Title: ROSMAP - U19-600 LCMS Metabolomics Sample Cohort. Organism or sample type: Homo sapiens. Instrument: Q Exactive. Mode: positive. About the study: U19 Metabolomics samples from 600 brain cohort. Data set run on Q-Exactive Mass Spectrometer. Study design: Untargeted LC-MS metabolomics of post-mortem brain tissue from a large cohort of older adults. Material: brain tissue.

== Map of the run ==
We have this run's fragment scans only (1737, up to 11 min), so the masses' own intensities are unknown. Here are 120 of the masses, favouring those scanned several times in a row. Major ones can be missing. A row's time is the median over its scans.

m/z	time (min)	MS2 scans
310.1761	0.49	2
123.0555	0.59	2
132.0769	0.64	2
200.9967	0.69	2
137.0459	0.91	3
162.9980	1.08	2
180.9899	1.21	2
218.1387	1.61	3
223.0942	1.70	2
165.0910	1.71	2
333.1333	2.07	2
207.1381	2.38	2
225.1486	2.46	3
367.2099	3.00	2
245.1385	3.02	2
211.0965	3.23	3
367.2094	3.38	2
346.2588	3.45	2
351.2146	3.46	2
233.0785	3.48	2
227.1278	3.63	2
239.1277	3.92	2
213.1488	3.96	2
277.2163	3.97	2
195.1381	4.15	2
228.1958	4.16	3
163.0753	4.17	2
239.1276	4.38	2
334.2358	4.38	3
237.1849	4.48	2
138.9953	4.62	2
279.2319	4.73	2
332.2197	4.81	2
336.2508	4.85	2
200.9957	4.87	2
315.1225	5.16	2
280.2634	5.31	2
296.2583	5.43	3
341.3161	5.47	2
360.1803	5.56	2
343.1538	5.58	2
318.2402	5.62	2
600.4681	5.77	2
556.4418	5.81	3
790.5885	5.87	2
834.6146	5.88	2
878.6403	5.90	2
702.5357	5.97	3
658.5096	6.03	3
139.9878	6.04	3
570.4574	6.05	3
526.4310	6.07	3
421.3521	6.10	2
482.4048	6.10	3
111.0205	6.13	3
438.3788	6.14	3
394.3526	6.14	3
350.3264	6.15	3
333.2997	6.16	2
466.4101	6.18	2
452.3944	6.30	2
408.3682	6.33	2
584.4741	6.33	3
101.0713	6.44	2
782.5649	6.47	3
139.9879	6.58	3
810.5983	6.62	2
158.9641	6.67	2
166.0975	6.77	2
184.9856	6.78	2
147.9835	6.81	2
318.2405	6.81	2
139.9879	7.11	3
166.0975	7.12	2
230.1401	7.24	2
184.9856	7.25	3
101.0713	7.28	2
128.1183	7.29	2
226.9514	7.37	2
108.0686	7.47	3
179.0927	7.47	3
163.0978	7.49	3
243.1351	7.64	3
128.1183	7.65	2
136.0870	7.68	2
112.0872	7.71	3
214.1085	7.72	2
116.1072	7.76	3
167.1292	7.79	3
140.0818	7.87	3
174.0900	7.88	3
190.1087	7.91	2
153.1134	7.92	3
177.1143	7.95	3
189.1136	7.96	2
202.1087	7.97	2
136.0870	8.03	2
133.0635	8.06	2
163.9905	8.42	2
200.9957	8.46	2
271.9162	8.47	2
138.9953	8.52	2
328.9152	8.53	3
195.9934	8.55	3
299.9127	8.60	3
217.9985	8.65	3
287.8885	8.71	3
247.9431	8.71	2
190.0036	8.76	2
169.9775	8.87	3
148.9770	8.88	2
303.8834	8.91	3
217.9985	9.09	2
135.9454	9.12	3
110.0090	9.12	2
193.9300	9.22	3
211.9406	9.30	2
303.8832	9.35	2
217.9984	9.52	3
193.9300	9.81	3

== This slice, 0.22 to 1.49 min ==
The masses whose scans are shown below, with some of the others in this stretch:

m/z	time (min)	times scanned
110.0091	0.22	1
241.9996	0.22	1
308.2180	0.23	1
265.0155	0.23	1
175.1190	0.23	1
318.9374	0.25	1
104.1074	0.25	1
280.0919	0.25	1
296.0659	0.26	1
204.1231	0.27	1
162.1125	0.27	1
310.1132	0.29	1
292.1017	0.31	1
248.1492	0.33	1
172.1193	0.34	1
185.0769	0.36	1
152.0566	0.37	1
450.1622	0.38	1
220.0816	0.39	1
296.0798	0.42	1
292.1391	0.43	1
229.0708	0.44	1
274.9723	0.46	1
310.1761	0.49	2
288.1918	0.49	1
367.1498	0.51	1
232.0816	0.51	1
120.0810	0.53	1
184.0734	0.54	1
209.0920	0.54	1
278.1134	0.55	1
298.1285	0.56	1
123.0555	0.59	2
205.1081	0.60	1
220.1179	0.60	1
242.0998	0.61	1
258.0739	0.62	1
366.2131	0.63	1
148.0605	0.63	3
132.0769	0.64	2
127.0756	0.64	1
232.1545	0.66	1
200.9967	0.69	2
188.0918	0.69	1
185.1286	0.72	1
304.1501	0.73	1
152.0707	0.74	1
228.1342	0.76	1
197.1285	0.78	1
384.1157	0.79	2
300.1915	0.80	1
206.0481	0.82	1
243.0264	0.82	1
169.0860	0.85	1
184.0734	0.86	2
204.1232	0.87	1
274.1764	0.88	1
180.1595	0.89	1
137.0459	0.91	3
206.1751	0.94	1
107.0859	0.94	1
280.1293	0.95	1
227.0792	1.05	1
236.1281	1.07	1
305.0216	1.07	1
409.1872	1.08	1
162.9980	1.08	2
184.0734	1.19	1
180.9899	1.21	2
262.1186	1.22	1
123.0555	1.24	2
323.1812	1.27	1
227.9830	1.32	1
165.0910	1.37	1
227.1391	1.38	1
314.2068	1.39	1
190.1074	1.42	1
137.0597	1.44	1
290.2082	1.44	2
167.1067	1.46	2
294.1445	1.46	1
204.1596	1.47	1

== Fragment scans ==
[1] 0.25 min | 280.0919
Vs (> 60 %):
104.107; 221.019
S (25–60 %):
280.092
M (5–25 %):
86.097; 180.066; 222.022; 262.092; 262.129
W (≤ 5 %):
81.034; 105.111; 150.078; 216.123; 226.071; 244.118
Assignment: Likely Glycero-3-phosphocholine, C[N+](C)(C)CCOP(=O)([O-])OCC(O)CO (C8H20NO6P, [M+Na]+). Estimated probability 0.80.
Candidates for C8H20NO6P [M+Na]+, with the chance of each:
- Glycero-3-phosphocholine, C[N+](C)(C)CCOP(=O)([O-])OCC(O)CO: 0.80
- other: 0.20
Peak assignments:
- 81.034 C5H5O+
- 86.097 C5H12N+ (loss of C3H8NaO6P)
- 104.107 C5H14NO+ choline
- 221.019 C5H11NaO6P+ from *CCOP(=O)([O-])OCC(O)CO
- 280.092 C8H20NNaO6P+ precursor

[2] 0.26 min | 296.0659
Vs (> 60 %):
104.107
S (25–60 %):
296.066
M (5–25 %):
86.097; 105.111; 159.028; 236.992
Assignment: Elutes with scan 1, and together they fit one molecule, C8H20NO6P, as [M+Na]+ there and [M+K]+ here. Glycero-3-phosphocholine, C[N+](C)(C)CCOP(=O)([O-])OCC(O)CO; C8H20NO6P, [M+K]+. No standard was run. Estimated probability 0.94. Class: Glycerophospholipids.
Candidates for C8H20NO6P [M+K]+, with the chance of each:
- Glycero-3-phosphocholine, C[N+](C)(C)CCOP(=O)([O-])OCC(O)CO: 0.94
- other: 0.06
Peak assignments:
- 86.097 C5H12N+
- 104.107 C5H14NO+ choline
- 236.992 C5H11KO6P+ from *CCOP(=O)([O-])OCC(O)CO
- 296.066 C8H20KNO6P+ precursor

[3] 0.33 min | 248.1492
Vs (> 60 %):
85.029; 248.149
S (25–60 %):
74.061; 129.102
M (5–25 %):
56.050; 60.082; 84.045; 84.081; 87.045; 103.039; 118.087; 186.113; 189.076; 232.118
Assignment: [M+H]+ of CAR 4:0;O, C11H21NO5 (rule-based lipid annotation).
Peak assignments:
- 56.050 C3H6N+ (loss of C8H16O5)
- 60.082 C3H10N+ (loss of C8H12O5)
- 74.061 C3H8NO+ (loss of C8H14O4)
- 84.045 C4H6NO+ (loss of C7H16O4)
- 84.081 C5H10N+ (loss of C6H12O5)
- 85.029 C4H5O2+ (loss of C7H17NO3)
- 87.045 C4H7O2+ (loss of C7H15NO3)
- 103.039 C4H7O3+ (loss of C7H15NO2)
- 118.087 C5H12NO2+ (loss of C6H10O3)
- 186.113 C9H16NO3+ (loss of C2H6O2)
- 189.076 C8H13O5+ (loss of C3H9N)
- 232.118 C10H18NO5+ (loss of CH4)
- 248.149 C11H22NO5+ precursor

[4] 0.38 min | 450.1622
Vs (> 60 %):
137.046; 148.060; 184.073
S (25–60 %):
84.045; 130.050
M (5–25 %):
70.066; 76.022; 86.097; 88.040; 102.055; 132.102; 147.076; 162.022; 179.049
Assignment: By mass alone: 147.076 C5H11N2O3+, 137.046 C5H5N4O+, 132.102 C6H14NO2+, 130.050 C5H8NO3+, 102.055 C4H8NO2+, 88.040 C3H6NO2+, 86.097 C5H12N+, 84.045 C4H6NO+. Commonly read as 84.045 (glutamate or glutamine fragment), though other structures fit. Tentative formulas, best first: C19H24N5O8+ 0.35.

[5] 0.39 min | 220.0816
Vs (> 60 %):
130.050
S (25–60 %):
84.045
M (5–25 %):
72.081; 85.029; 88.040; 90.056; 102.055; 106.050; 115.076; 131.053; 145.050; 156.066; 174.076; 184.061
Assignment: Likely formula C8H13NO6 ([M+H]+, ion C8H14NO6+). Estimated probability 0.99. Class: Carboxylic acids and derivatives.
Candidates for C8H13NO6 [M+H]+, with the chance of each:
- N-lactoylglutamic acid, CC(O)C(=O)NC(CCC(=O)O)C(=O)O: 0.41
- other: 0.59
Peak assignments:
- 72.081 C4H10N+ (loss of C4H4O6)
- 84.045 C4H6NO+ (loss of C4H8O5)
- 85.029 C4H5O2+ (loss of C4H9NO4)
- 88.040 C3H6NO2+ (loss of C5H8O4)
- 90.056 C3H8NO2+ (loss of C5H6O4)
- 102.055 C4H8NO2+ (loss of C4H6O4)
- 106.050 C3H8NO3+ (loss of C5H6O3)
- 115.076 C6H11O2+ (loss of C2H3NO4)
- 130.050 C5H8NO3+ (loss of C3H6O3)
- 145.050 C6H9O4+ (loss of C2H5NO2)
- 156.066 C7H10NO3+ (loss of CH2O2 + H2O)
- 174.076 C7H12NO4+ (loss of CH2O2)
- 184.061 C8H10NO4+ (loss of 2 H2O)

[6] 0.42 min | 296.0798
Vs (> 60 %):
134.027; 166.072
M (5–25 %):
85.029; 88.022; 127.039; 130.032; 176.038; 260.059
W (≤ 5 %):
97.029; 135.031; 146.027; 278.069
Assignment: Likely formula C10H17NO7S ([M+H]+, ion C10H18NO7S+). Estimated probability 0.96.
Candidates for C10H17NO7S [M+H]+, with the chance of each:
- O=C(O)C1CSCN1C1OC(CO)C(O)C(O)C1O (in silico): 0.16
- O=C(O)C1CSC(C2OC(CO)C(O)C(O)C2O)N1: 0.05
- other: 0.79
Peak assignments:
- 85.029 C4H5O2+
- 88.022 C3H6NS+
- 127.039 C6H7O3+ (loss of C4H11NO4S)
- 130.032 C5H8NOS+ (loss of C5H10O6)
- 134.027 C4H8NO2S+ (loss of C6H10O5)
- 146.027 C5H8NO2S+ (loss of C5H10O5)
- 166.072 C5H12NO5+ (loss of C5H6O2S)
- 176.038 C6H10NO3S+ (loss of C4H8O4)
- 260.059 C10H14NO5S+ (loss of 2 H2O)

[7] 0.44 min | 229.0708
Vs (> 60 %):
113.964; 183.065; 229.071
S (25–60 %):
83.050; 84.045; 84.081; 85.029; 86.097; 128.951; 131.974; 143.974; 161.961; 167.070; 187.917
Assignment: Neutral losses: CH2O2 to 183.065. By mass alone: 85.029 C4H5O2+, 84.045 C4H6NO+, 83.050 C5H7O+. Commonly read as 84.045 (glutamate or glutamine fragment), though other structures fit.

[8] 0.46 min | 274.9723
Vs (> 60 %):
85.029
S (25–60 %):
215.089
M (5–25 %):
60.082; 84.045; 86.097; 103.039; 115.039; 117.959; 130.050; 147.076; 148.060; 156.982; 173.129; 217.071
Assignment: Reads as inorganic or metal-containing ion. A better scan would help confirm this. Estimated probability 0.78.

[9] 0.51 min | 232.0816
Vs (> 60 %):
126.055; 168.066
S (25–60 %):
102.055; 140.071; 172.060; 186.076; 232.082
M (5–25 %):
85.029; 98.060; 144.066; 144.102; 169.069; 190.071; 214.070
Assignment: Likely formula C9H13NO6 ([M+H]+, ion C9H14NO6+). Estimated probability 0.92. Class: Carboxylic acids and derivatives.
Candidates for C9H13NO6 [M+H]+, with the chance of each:
- CC(=O)C(=O)CNC(CCC(=O)O)C(=O)O (in silico): 0.06
- 2-acetamido-6-oxopimelic acid, CC(=O)NC(CCCC(=O)C(=O)O)C(=O)O: 0.06
- 2-(4-hydroxy-2-oxopyrrolidin-1-yl)pentanedioic acid, O=C(O)CCC(C(=O)O)N1CC(O)CC1=O: 0.04
- other: 0.84
Peak assignments:
- 85.029 C4H5O2+ (loss of C5H9NO4)
- 98.060 C5H8NO+ (loss of C4H6O5)
- 102.055 C4H8NO2+ (loss of C5H6O4)
- 126.055 C6H8NO2+ (loss of C3H6O4)
- 140.071 C7H10NO2+ (loss of C2H4O4)
- 144.066 C6H10NO3+ (loss of C3H4O3)
- 144.102 C7H14NO2+ (loss of C2O4)
- 168.066 C8H10NO3+ (loss of CH2O2 + H2O)
- 172.060 C7H10NO4+ (loss of C2H4O2)
- 186.076 C8H12NO4+ (loss of CH2O2)
- 190.071 C7H12NO5+ (loss of C2H2O)
- 232.082 C9H14NO6+ precursor

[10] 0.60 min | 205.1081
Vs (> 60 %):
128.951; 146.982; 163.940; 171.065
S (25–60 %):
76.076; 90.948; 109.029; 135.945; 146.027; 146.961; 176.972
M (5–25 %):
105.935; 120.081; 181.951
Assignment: By mass alone: 120.081 C8H10N+. Commonly read as 120.081 (phenylalanine immonium), though other structures fit.

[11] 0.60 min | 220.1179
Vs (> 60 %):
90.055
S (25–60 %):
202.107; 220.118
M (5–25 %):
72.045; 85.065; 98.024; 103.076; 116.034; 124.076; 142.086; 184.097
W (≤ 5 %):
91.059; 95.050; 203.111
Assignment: Neutral formula C9H17NO5 ([M+H]+); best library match pantothenic acid, SMILES CC(C)(CO)C(O)C(=O)NCCC(=O)O.
Peak assignments:
- 72.045 C3H6NO+ (loss of C6H12O4)
- 85.065 C5H9O+ (loss of C4H9NO4)
- 90.055 C3H8NO2+ (loss of C6H10O3)
- 95.050 C6H7O+
- 98.024 C4H4NO2+
- 103.076 C5H11O2+ from *C(O)C(C)(C)CO
- 116.034 C4H6NO3+ from *C(=O)NCCC(=O)O
- 124.076 C7H10NO+
- 142.086 C7H12NO2+ (loss of C2H6O3)
- 184.097 C9H14NO3+ (loss of 2 H2O)
- 202.107 C9H16NO4+ (loss of H2O)
- 220.118 C9H18NO5+ precursor

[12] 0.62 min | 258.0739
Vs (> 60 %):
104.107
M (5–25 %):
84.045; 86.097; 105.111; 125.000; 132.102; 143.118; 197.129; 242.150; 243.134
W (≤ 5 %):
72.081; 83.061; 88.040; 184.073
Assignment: Elutes with scan 11, and together they fit one molecule, C9H17NO5, as [M+H]+ there and [M+K]+ here. Likely pantothenic acid, CC(C)(CO)C(O)C(=O)NCCC(=O)O (C9H17NO5, [M+K]+). Another ion of the same compound would help confirm this. Estimated probability 0.79.
Peak assignments:
- 84.045 C4H6NO+ (loss of C5H11KO4)
- 86.097 C5H12N+ (loss of C4H5KO5)
- 104.107 C5H14NO+ (loss of C4H3KO4)
- 125.000 C4H6KO2+ (loss of C5H11NO3)
- 132.102 C6H14NO2+ (loss of C3H3KO3)

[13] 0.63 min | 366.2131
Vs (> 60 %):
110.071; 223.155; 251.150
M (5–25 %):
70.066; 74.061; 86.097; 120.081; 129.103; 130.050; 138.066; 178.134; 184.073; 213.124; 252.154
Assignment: [M+H]+ of C17H27N5O4; a weak lead is CC(C)CC(NC(=O)C(N)Cc1cnc[nH]1)C(=O)N1CCCC1C(=O)O or something close to it. Estimated probability 0.52. Class: Carboxylic acids and derivatives.
Candidates for C17H27N5O4 [M+H]+, with the chance of each:
- CC(C)CC(NC(=O)C(N)Cc1cnc[nH]1)C(=O)N1CCCC1C(=O)O: 0.30
- CCC(C)C(NC(=O)C(N)Cc1cnc[nH]1)C(=O)N1CCCC1C(=O)O: 0.16
- other: 0.54
Peak assignments:
- 70.066 C4H8N+
- 74.061 C3H8NO+
- 86.097 C5H12N+
- 110.071 C5H8N3+
- 120.081 C8H10N+
- 129.103 C6H13N2O+
- 130.050 C5H8NO3+
- 138.066 C6H8N3O+
- 178.134 C10H16N3+ (loss of C7H12N2O4)
- 213.124 C10H17N2O3+ (loss of C7H11N3O)
- 223.155 C11H19N4O+ (loss of C6H9NO3)
- 251.150 C12H19N4O2+ (loss of C5H9NO2)

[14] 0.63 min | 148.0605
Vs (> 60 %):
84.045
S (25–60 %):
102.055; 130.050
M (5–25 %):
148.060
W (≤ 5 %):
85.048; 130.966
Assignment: Putatively glutamic acid (C5H9NO4, [M+H]+): C(=O)(O)CCC(N)C(=O)O.
Peak assignments:
- 84.045 C4H6NO+ (loss of CH2O2 + H2O)
- 102.055 C4H8NO2+ (loss of CH2O2)
- 130.050 C5H8NO3+ (loss of H2O)
- 148.060 C5H10NO4+ precursor

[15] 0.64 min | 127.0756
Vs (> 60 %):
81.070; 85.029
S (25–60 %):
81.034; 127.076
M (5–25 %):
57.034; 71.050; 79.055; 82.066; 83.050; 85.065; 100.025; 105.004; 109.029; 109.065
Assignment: Composition C7H11O2+; not identified further. Estimated probability 1.00.
Peak assignments:
- 57.034 C3H5O+ (loss of C4H6O)
- 71.050 C4H7O+ (loss of C3H4O)
- 79.055 C6H7+ (loss of CH4O2)
- 81.034 C5H5O+ (loss of C2H6O)
- 81.070 C6H9+ (loss of CH2O2)
- 83.050 C5H7O+ (loss of C2H4O)
- 85.029 C4H5O2+ (loss of C3H6)
- 85.065 C5H9O+ (loss of C2H2O)
- 109.065 C7H9O+ (loss of H2O)
- 127.076 C7H11O2+ precursor

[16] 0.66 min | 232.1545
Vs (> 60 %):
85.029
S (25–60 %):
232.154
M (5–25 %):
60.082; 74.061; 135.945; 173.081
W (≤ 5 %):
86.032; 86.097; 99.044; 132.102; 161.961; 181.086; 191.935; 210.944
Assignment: acylcarnitine; CAR 4:0; C11H21NO4; [M+H]+.
Peak assignments:
- 60.082 C3H10N+ (loss of C8H12O4)
- 74.061 C3H8NO+ (loss of C8H14O3)
- 85.029 C4H5O2+ (loss of C7H17NO2)
- 99.044 C5H7O2+ (loss of C6H15NO2)
- 132.102 C6H14NO2+ (loss of C5H8O2)
- 173.081 C8H13O4+ (loss of C3H9N)
- 232.154 C11H22NO4+ precursor

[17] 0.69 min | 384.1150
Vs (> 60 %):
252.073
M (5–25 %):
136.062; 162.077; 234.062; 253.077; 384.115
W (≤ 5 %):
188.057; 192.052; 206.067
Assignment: C14H17N5O8, seen as [M+H]+. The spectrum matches S-N6-succinyladenosine, O=C(O)CC(Nc1ncnc2c1ncn2C1OC(CO)C(O)C1O)C(=O)O (MSI level 2).
Peak assignments:
- 136.062 C5H6N5+ protonated adenine
- 206.067 C8H8N5O2+ (loss of C6H10O6)
- 384.115 C14H18N5O8+ precursor

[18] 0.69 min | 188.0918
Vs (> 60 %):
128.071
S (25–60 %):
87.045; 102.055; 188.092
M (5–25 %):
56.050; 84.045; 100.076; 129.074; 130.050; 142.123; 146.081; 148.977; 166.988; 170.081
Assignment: Composition C8H14NO4+; not identified further. Estimated probability 0.99.
Peak assignments:
- 56.050 C3H6N+ (loss of C5H8O4)
- 84.045 C4H6NO+ (loss of C4H8O3)
- 87.045 C4H7O2+ (loss of C4H7NO2)
- 100.076 C5H10NO+ (loss of C3H4O3)
- 102.055 C4H8NO2+ (loss of C4H6O2)
- 128.071 C6H10NO2+ (loss of C2H4O2)
- 130.050 C5H8NO3+ (loss of C3H6O)
- 146.081 C6H12NO3+ (loss of C2H2O)
- 170.081 C8H12NO3+ (loss of H2O)
- 188.092 C8H14NO4+ precursor

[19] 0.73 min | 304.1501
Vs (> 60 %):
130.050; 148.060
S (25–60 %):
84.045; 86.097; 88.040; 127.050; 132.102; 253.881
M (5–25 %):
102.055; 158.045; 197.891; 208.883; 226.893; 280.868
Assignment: Likely formula C12H21N3O6 ([M+H]+, ion C12H22N3O6+). Estimated probability 0.98.
Candidates for C12H21N3O6 [M+H]+, with the chance of each:
- Gly-Asp-Ile, CCC(C)C(NC(=O)C(CC(=O)O)NC(=O)CN)C(=O)O: 0.11
- Gly-Asp-Leu, CC(C)CC(NC(=O)C(CC(=O)O)NC(=O)CN)C(=O)O: 0.07
- other: 0.82
Peak assignments:
- 84.045 C4H6NO+
- 86.097 C5H12N+
- 88.040 C3H6NO2+
- 102.055 C4H8NO2+
- 127.050 C5H7N2O2+ (loss of C7H15NO4)
- 130.050 C5H8NO3+ (loss of C7H14N2O3)
- 132.102 C6H14NO2+ (loss of C6H8N2O4)
- 148.060 C5H10NO4+ (loss of C7H12N2O2)
- 158.045 C6H8NO4+ (loss of C6H14N2O2)

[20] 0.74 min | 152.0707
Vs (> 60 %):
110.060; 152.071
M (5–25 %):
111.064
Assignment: Composition C8H10NO2+; not identified further. Estimated probability 1.00.
Peak assignments:
- 110.060 C6H8NO+ (loss of C2H2O)
- 152.071 C8H10NO2+ precursor

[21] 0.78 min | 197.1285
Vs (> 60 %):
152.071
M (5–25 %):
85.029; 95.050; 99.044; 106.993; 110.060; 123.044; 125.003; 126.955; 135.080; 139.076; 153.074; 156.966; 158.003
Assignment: Composition C10H17N2O2+; not identified further. Estimated probability 0.91.
Candidates for C10H13NO2 [M+NH4]+, with the chance of each:
- phenacetin, CCOc1ccc(NC(C)=O)cc1: 0.11
- other: 0.89
Peak assignments:
- 85.029 C4H5O2+ (loss of C6H12N2)
- 95.050 C6H7O+ (loss of C4H10N2O)
- 99.044 C5H7O2+ (loss of C5H10N2)
- 110.060 C6H8NO+ (loss of C4H9NO)
- 123.044 C7H7O2+ (loss of C3H10N2)
- 135.080 C9H11O+ (loss of CH6N2O)
- 139.076 C8H11O2+ (loss of C2H6N2)
- 152.071 C8H10NO2+ (loss of C2H7N)

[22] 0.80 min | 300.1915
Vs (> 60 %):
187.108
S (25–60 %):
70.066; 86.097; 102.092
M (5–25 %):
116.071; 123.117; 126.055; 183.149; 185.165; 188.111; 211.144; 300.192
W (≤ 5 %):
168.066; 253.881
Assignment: Likely formula C14H25N3O4 ([M+H]+, ion C14H26N3O4+). Estimated probability 0.98.
Candidates for C14H25N3O4 [M+H]+, with the chance of each:
- Ile-Pro-Ala, CCC(C)C(N)C(=O)N1CCCC1C(=O)NC(C)C(=O)O: 0.17
- Leu-Pro-Ala, CC(C)CC(N)C(=O)N1CCCC1C(=O)NC(C)C(=O)O: 0.03
- other: 0.80
Peak assignments:
- 70.066 C4H8N+
- 86.097 C5H12N+
- 102.092 C5H12NO+ (loss of C9H14N2O3)
- 116.071 C5H10NO2+ (loss of C9H16N2O2)
- 123.117 C9H15+ (loss of C5H11N3O4)
- 126.055 C6H8NO2+ (loss of C8H18N2O2)
- 168.066 C8H10NO3+ (loss of C6H16N2O)
- 183.149 C10H19N2O+ (loss of C4H7NO3)
- 185.165 C10H21N2O+ (loss of C4H5NO3)
- 187.108 C8H15N2O3+ (loss of C6H11NO)
- 211.144 C11H19N2O2+ (loss of C3H7NO2)
- 300.192 C14H26N3O4+ precursor

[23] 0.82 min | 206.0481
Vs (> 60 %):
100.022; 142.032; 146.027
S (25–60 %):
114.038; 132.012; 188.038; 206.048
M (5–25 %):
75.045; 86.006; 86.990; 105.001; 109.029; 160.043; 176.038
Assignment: Likely formula C7H11NO4S ([M+H]+, ion C7H12NO4S+). Estimated probability 0.84.
Candidates for C7H11NO4S [M+H]+, with the chance of each:
- CC(C(=O)O)C1NC(C(=O)O)CS1 (in silico): 0.09
- CC(=O)C(O)C1NC(C(=O)O)CS1 (in silico): 0.06
- other: 0.85
Peak assignments:
- 75.045 C3H7O2+ (loss of C4H5NO2S)
- 86.006 C3H4NS+ (loss of C4H8O4)
- 86.990 C3H3OS+ (loss of C4H9NO3)
- 100.022 C4H6NS+ (loss of C3H6O4)
- 105.001 C3H5O2S+ (loss of C4H7NO2)
- 109.029 C6H5O2+
- 114.038 C5H8NS+ (loss of C2H4O4)
- 132.012 C4H6NO2S+ (loss of C3H6O2)
- 142.032 C6H8NOS+ (loss of CH2O2 + H2O)
- 146.027 C5H8NO2S+ (loss of C2H4O2)
- 160.043 C6H10NO2S+ (loss of CH2O2)
- 176.038 C6H10NO3S+ (loss of CH2O)
- 188.038 C7H10NO3S+ (loss of H2O)
- 206.048 C7H12NO4S+ precursor

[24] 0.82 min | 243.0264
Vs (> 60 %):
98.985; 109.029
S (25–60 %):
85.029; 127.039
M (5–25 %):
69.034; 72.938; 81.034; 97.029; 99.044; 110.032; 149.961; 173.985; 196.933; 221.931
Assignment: Composition C6H12O8P+; not identified further. Estimated probability 1.00.
Peak assignments:
- 69.034 C4H5O+ (loss of C2H7O7P)
- 81.034 C5H5O+
- 85.029 C4H5O2+ (loss of C2H7O6P)
- 97.029 C5H5O2+
- 98.985 H4O4P+ (loss of C6H8O4)
- 99.044 C5H7O2+ (loss of CH5O6P)
- 109.029 C6H5O2+
- 127.039 C6H7O3+

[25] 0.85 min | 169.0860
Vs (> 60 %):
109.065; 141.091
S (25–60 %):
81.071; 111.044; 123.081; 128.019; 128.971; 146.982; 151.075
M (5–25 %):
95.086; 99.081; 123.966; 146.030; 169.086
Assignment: Composition C9H13O3+; not identified further. May be an in-source fragment. Estimated probability 0.99.
Peak assignments:
- 81.071 C6H9+ (loss of C3H4O3)
- 95.086 C7H11+ (loss of C2H2O3)
- 99.081 C6H11O+ (loss of C3H2O2)
- 109.065 C7H9O+ (loss of C2H4O2)
- 111.044 C6H7O2+ (loss of C3H6O)
- 123.081 C8H11O+ (loss of CH2O2)
- 141.091 C8H13O2+ (loss of CO)
- 151.075 C9H11O2+ (loss of H2O)
- 169.086 C9H13O3+ precursor

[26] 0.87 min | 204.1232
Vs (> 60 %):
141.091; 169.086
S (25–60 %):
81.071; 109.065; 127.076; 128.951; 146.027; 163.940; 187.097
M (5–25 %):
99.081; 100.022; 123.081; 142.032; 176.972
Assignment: Likely formula C9H14O4 ([M+NH4]+, ion C9H18NO4+). Estimated probability 0.98.
Candidates for C9H14O4 [M+NH4]+, with the chance of each:
- 1,1-Cyclopentanediacetic acid, O=C(O)CC1(CC(=O)O)CCCC1: 0.40
- 3-(2,2-dimethyl-5-oxooxolan-3-yl)propanoic acid, CC1(C)OC(=O)CC1CCC(=O)O: 0.04
- other: 0.56
Peak assignments:
- 81.071 C6H9+ (loss of C3H9NO4)
- 99.081 C6H11O+ (loss of C3H7NO3)
- 109.065 C7H9O+
- 123.081 C8H11O+
- 127.076 C7H11O2+ (loss of C2H7NO2)
- 141.091 C8H13O2+ (loss of CH5NO2)
- 169.086 C9H13O3+ (loss of H2O + NH3)
- 187.097 C9H15O4+ (loss of NH3)

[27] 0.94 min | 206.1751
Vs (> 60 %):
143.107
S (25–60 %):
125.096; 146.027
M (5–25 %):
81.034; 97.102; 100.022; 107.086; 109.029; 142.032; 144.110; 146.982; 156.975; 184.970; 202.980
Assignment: Likely formula C10H20O3 ([M+NH4]+, ion C10H24NO3+). Estimated probability 0.98.
Peak assignments:
- 81.034 C5H5O+
- 97.102 C7H13+
- 107.086 C8H11+
- 125.096 C8H13O+
- 143.107 C8H15O2+

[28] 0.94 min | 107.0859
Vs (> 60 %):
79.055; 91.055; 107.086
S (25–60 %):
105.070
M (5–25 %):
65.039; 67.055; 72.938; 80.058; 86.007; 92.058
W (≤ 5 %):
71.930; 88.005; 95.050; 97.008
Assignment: Composition C8H11+; not identified further. Estimated probability 1.00.
Candidates for C8H12O [M+H-H2O]+, with the chance of each:
- 2,5-dimethylcyclohexa-2,4-dien-1-ol, CC1=CC=C(C)C(O)C1: 0.07
- 1,5-dimethylcyclohexa-2,4-dien-1-ol, CC1=CC=CC(C)(O)C1: 0.06
- 1,4-dimethylcyclohexa-2,4-dien-1-ol, CC1=CCC(C)(O)C=C1: 0.05
- other: 0.82
Peak assignments:
- 65.039 C5H5+ (loss of C3H6)
- 67.055 C5H7+ (loss of C3H4)
- 79.055 C6H7+ (loss of C2H4)
- 91.055 C7H7+ (loss of CH4)
- 107.086 C8H11+ precursor

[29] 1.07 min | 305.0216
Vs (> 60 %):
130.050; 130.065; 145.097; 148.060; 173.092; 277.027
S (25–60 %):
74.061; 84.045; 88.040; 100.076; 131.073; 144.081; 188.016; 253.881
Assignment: Neutral losses: CO to 277.027. By mass alone: 130.065 C9H8N+, 100.076 C5H10NO+, 88.040 C3H6NO2+, 84.045 C4H6NO+. Commonly read as 130.065 (indole methylene), 84.045 (glutamate or glutamine fragment), though other structures fit.

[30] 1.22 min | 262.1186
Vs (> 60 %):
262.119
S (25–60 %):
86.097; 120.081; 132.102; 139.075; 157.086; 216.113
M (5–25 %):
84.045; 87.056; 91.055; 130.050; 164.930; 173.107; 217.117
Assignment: Likely formula C13H15N3O3 ([M+H]+, ion C13H16N3O3+). Estimated probability 0.79.
Peak assignments:
- 84.045 C4H6NO+ (loss of C9H10N2O2)
- 86.097 C5H12N+ (loss of C8H4N2O3)
- 87.056 C3H7N2O+ (loss of C10H9NO2)
- 91.055 C7H7+ (loss of C6H9N3O3)
- 120.081 C8H10N+ (loss of C5H6N2O3)
- 130.050 C5H8NO3+ (loss of C8H8N2)
- 139.075 C8H11O2+ (loss of C5H5N3O)
- 157.086 C8H13O3+ (loss of C5H3N3)
- 173.107 C11H13N2+ (loss of C2H3NO3)
- 216.113 C12H14N3O+ (loss of CH2O2)
- 262.119 C13H16N3O3+ precursor

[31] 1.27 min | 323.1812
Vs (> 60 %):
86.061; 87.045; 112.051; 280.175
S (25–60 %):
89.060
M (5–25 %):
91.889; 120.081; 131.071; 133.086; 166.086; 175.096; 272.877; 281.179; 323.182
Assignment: Neutral losses: HNCO to 280.175. By mass alone: 133.086 C6H13O3+, 131.071 C6H11O3+, 120.081 C8H10N+, 112.051 C4H6N3O+, 89.060 C4H9O2+, 87.045 C4H7O2+, 86.061 C4H8NO+. Commonly read as 120.081 (phenylalanine immonium), 89.060 (polyethylene glycol unit), though other structures fit.

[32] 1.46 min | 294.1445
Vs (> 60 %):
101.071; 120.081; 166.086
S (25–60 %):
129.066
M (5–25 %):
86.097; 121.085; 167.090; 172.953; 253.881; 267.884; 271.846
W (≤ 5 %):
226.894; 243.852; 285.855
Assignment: Likely formula C14H19N3O4 ([M+H]+, ion C14H20N3O4+). Estimated probability 0.98. Class: Carboxylic acids and derivatives.
Peak assignments:
- 86.097 C5H12N+
- 101.071 C4H9N2O+ (loss of C10H11NO3)
- 120.081 C8H10N+ (loss of C6H10N2O4)
- 129.066 C5H9N2O2+ (loss of C9H11NO2)
- 166.086 C9H12NO2+ (loss of C5H8N2O2)

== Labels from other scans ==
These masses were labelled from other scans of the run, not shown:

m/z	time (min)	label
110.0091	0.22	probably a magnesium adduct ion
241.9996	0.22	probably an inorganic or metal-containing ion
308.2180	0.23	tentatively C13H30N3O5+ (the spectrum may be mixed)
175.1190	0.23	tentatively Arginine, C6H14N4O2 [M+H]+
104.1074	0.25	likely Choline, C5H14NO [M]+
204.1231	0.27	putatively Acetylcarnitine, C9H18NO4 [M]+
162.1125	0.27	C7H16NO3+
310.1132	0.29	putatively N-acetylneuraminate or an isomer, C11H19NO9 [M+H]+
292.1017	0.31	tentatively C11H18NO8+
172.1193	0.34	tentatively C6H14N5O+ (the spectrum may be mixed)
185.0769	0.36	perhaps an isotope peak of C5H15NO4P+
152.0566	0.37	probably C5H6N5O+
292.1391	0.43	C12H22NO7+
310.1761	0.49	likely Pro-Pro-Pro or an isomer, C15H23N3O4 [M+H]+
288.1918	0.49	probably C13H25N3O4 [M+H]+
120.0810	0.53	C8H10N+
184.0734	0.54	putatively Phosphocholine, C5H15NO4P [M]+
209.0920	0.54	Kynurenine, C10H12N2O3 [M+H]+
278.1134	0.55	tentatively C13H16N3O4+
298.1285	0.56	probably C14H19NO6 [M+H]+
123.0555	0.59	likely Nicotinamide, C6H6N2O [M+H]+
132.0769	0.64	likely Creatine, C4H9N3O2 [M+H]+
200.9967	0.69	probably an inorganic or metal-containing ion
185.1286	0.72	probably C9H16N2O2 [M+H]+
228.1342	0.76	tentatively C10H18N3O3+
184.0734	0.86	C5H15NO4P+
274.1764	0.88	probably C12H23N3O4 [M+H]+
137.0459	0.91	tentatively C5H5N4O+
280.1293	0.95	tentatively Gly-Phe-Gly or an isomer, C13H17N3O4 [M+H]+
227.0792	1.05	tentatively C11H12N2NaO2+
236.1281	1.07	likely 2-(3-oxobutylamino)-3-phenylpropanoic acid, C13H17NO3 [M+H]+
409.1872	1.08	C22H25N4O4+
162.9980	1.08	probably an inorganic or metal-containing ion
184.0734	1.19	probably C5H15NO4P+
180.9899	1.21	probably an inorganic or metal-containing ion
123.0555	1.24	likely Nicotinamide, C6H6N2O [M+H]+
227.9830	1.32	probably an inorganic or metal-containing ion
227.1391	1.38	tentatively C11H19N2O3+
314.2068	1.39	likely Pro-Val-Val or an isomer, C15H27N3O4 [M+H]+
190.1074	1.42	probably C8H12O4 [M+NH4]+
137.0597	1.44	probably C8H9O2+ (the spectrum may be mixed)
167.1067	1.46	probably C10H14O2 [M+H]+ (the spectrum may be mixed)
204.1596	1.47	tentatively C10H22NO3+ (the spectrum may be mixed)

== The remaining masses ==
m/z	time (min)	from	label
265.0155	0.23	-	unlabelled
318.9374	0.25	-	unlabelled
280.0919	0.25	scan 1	likely Glycero-3-phosphocholine, C8H20NO6P [M+Na]+
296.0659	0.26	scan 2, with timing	probably [M+K]+ of the molecule that gives 280.0919 (likely Glycero-3-phosphocholine)
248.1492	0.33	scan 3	CAR 4:0;O, C11H21NO5 [M+H]+
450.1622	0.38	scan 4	unlabelled
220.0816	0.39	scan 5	probably C8H13NO6 [M+H]+
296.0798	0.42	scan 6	probably C10H17NO7S [M+H]+
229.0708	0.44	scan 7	unlabelled
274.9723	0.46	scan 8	probably an inorganic or metal-containing ion
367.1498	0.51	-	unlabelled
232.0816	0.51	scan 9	probably C9H13NO6 [M+H]+
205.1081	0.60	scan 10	unlabelled
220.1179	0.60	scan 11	putatively pantothenic acid, C9H17NO5 [M+H]+
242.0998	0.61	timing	probably [M+Na]+ of the molecule that gives 220.1179 (putatively pantothenic acid)
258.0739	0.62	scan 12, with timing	probably [M+K]+ of the molecule that gives 220.1179 (putatively pantothenic acid)
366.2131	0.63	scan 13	tentatively CC(C)CC(NC(=O)C(N)Cc1cnc[nH]1)C(=O)N1CCCC1C(=O)O or an isomer, C17H27N5O4 [M+H]+
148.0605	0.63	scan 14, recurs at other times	putatively glutamic acid, C5H9NO4 [M+H]+ (perhaps background, or a peak's tail)
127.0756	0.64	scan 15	C7H11O2+
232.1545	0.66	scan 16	CAR 4:0, C11H21NO4 [M+H]+
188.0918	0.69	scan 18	C8H14NO4+
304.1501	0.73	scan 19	probably C12H21N3O6 [M+H]+
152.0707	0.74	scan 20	C8H10NO2+
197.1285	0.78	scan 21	C10H17N2O2+
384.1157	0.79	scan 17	putatively S-N6-succinyladenosine, C14H17N5O8 [M+H]+
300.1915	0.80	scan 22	probably C14H25N3O4 [M+H]+
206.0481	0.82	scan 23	probably C7H11NO4S [M+H]+
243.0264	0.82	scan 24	C6H12O8P+
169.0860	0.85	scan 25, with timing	probably [M+H-H2O]+ of the molecule that gives 204.1232 (C9H14O4)
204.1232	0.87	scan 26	probably C9H14O4 [M+NH4]+
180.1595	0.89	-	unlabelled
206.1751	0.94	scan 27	probably C10H20O3 [M+NH4]+
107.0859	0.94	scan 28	C8H11+
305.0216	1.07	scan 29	unlabelled
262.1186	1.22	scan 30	probably C13H15N3O3 [M+H]+
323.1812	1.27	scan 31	unlabelled
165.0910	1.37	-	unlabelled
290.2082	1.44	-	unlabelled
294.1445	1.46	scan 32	probably C14H19N3O4 [M+H]+

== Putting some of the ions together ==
- At 0.25 min, 2 masses probably come from one molecule, likely Glycero-3-phosphocholine (C8H20NO6P): 280.0919 [M+Na]+ and 296.0659 [M+K]+.
- At 0.60 min, 3 masses probably come from one molecule, putatively pantothenic acid (C9H17NO5): 220.1179 [M+H]+, 242.0998 [M+Na]+ and 258.0739 [M+K]+.
- At 0.87 min, 2 masses probably come from one molecule, C9H14O4: 204.1232 [M+NH4]+ and 169.0860 [M+H-H2O]+.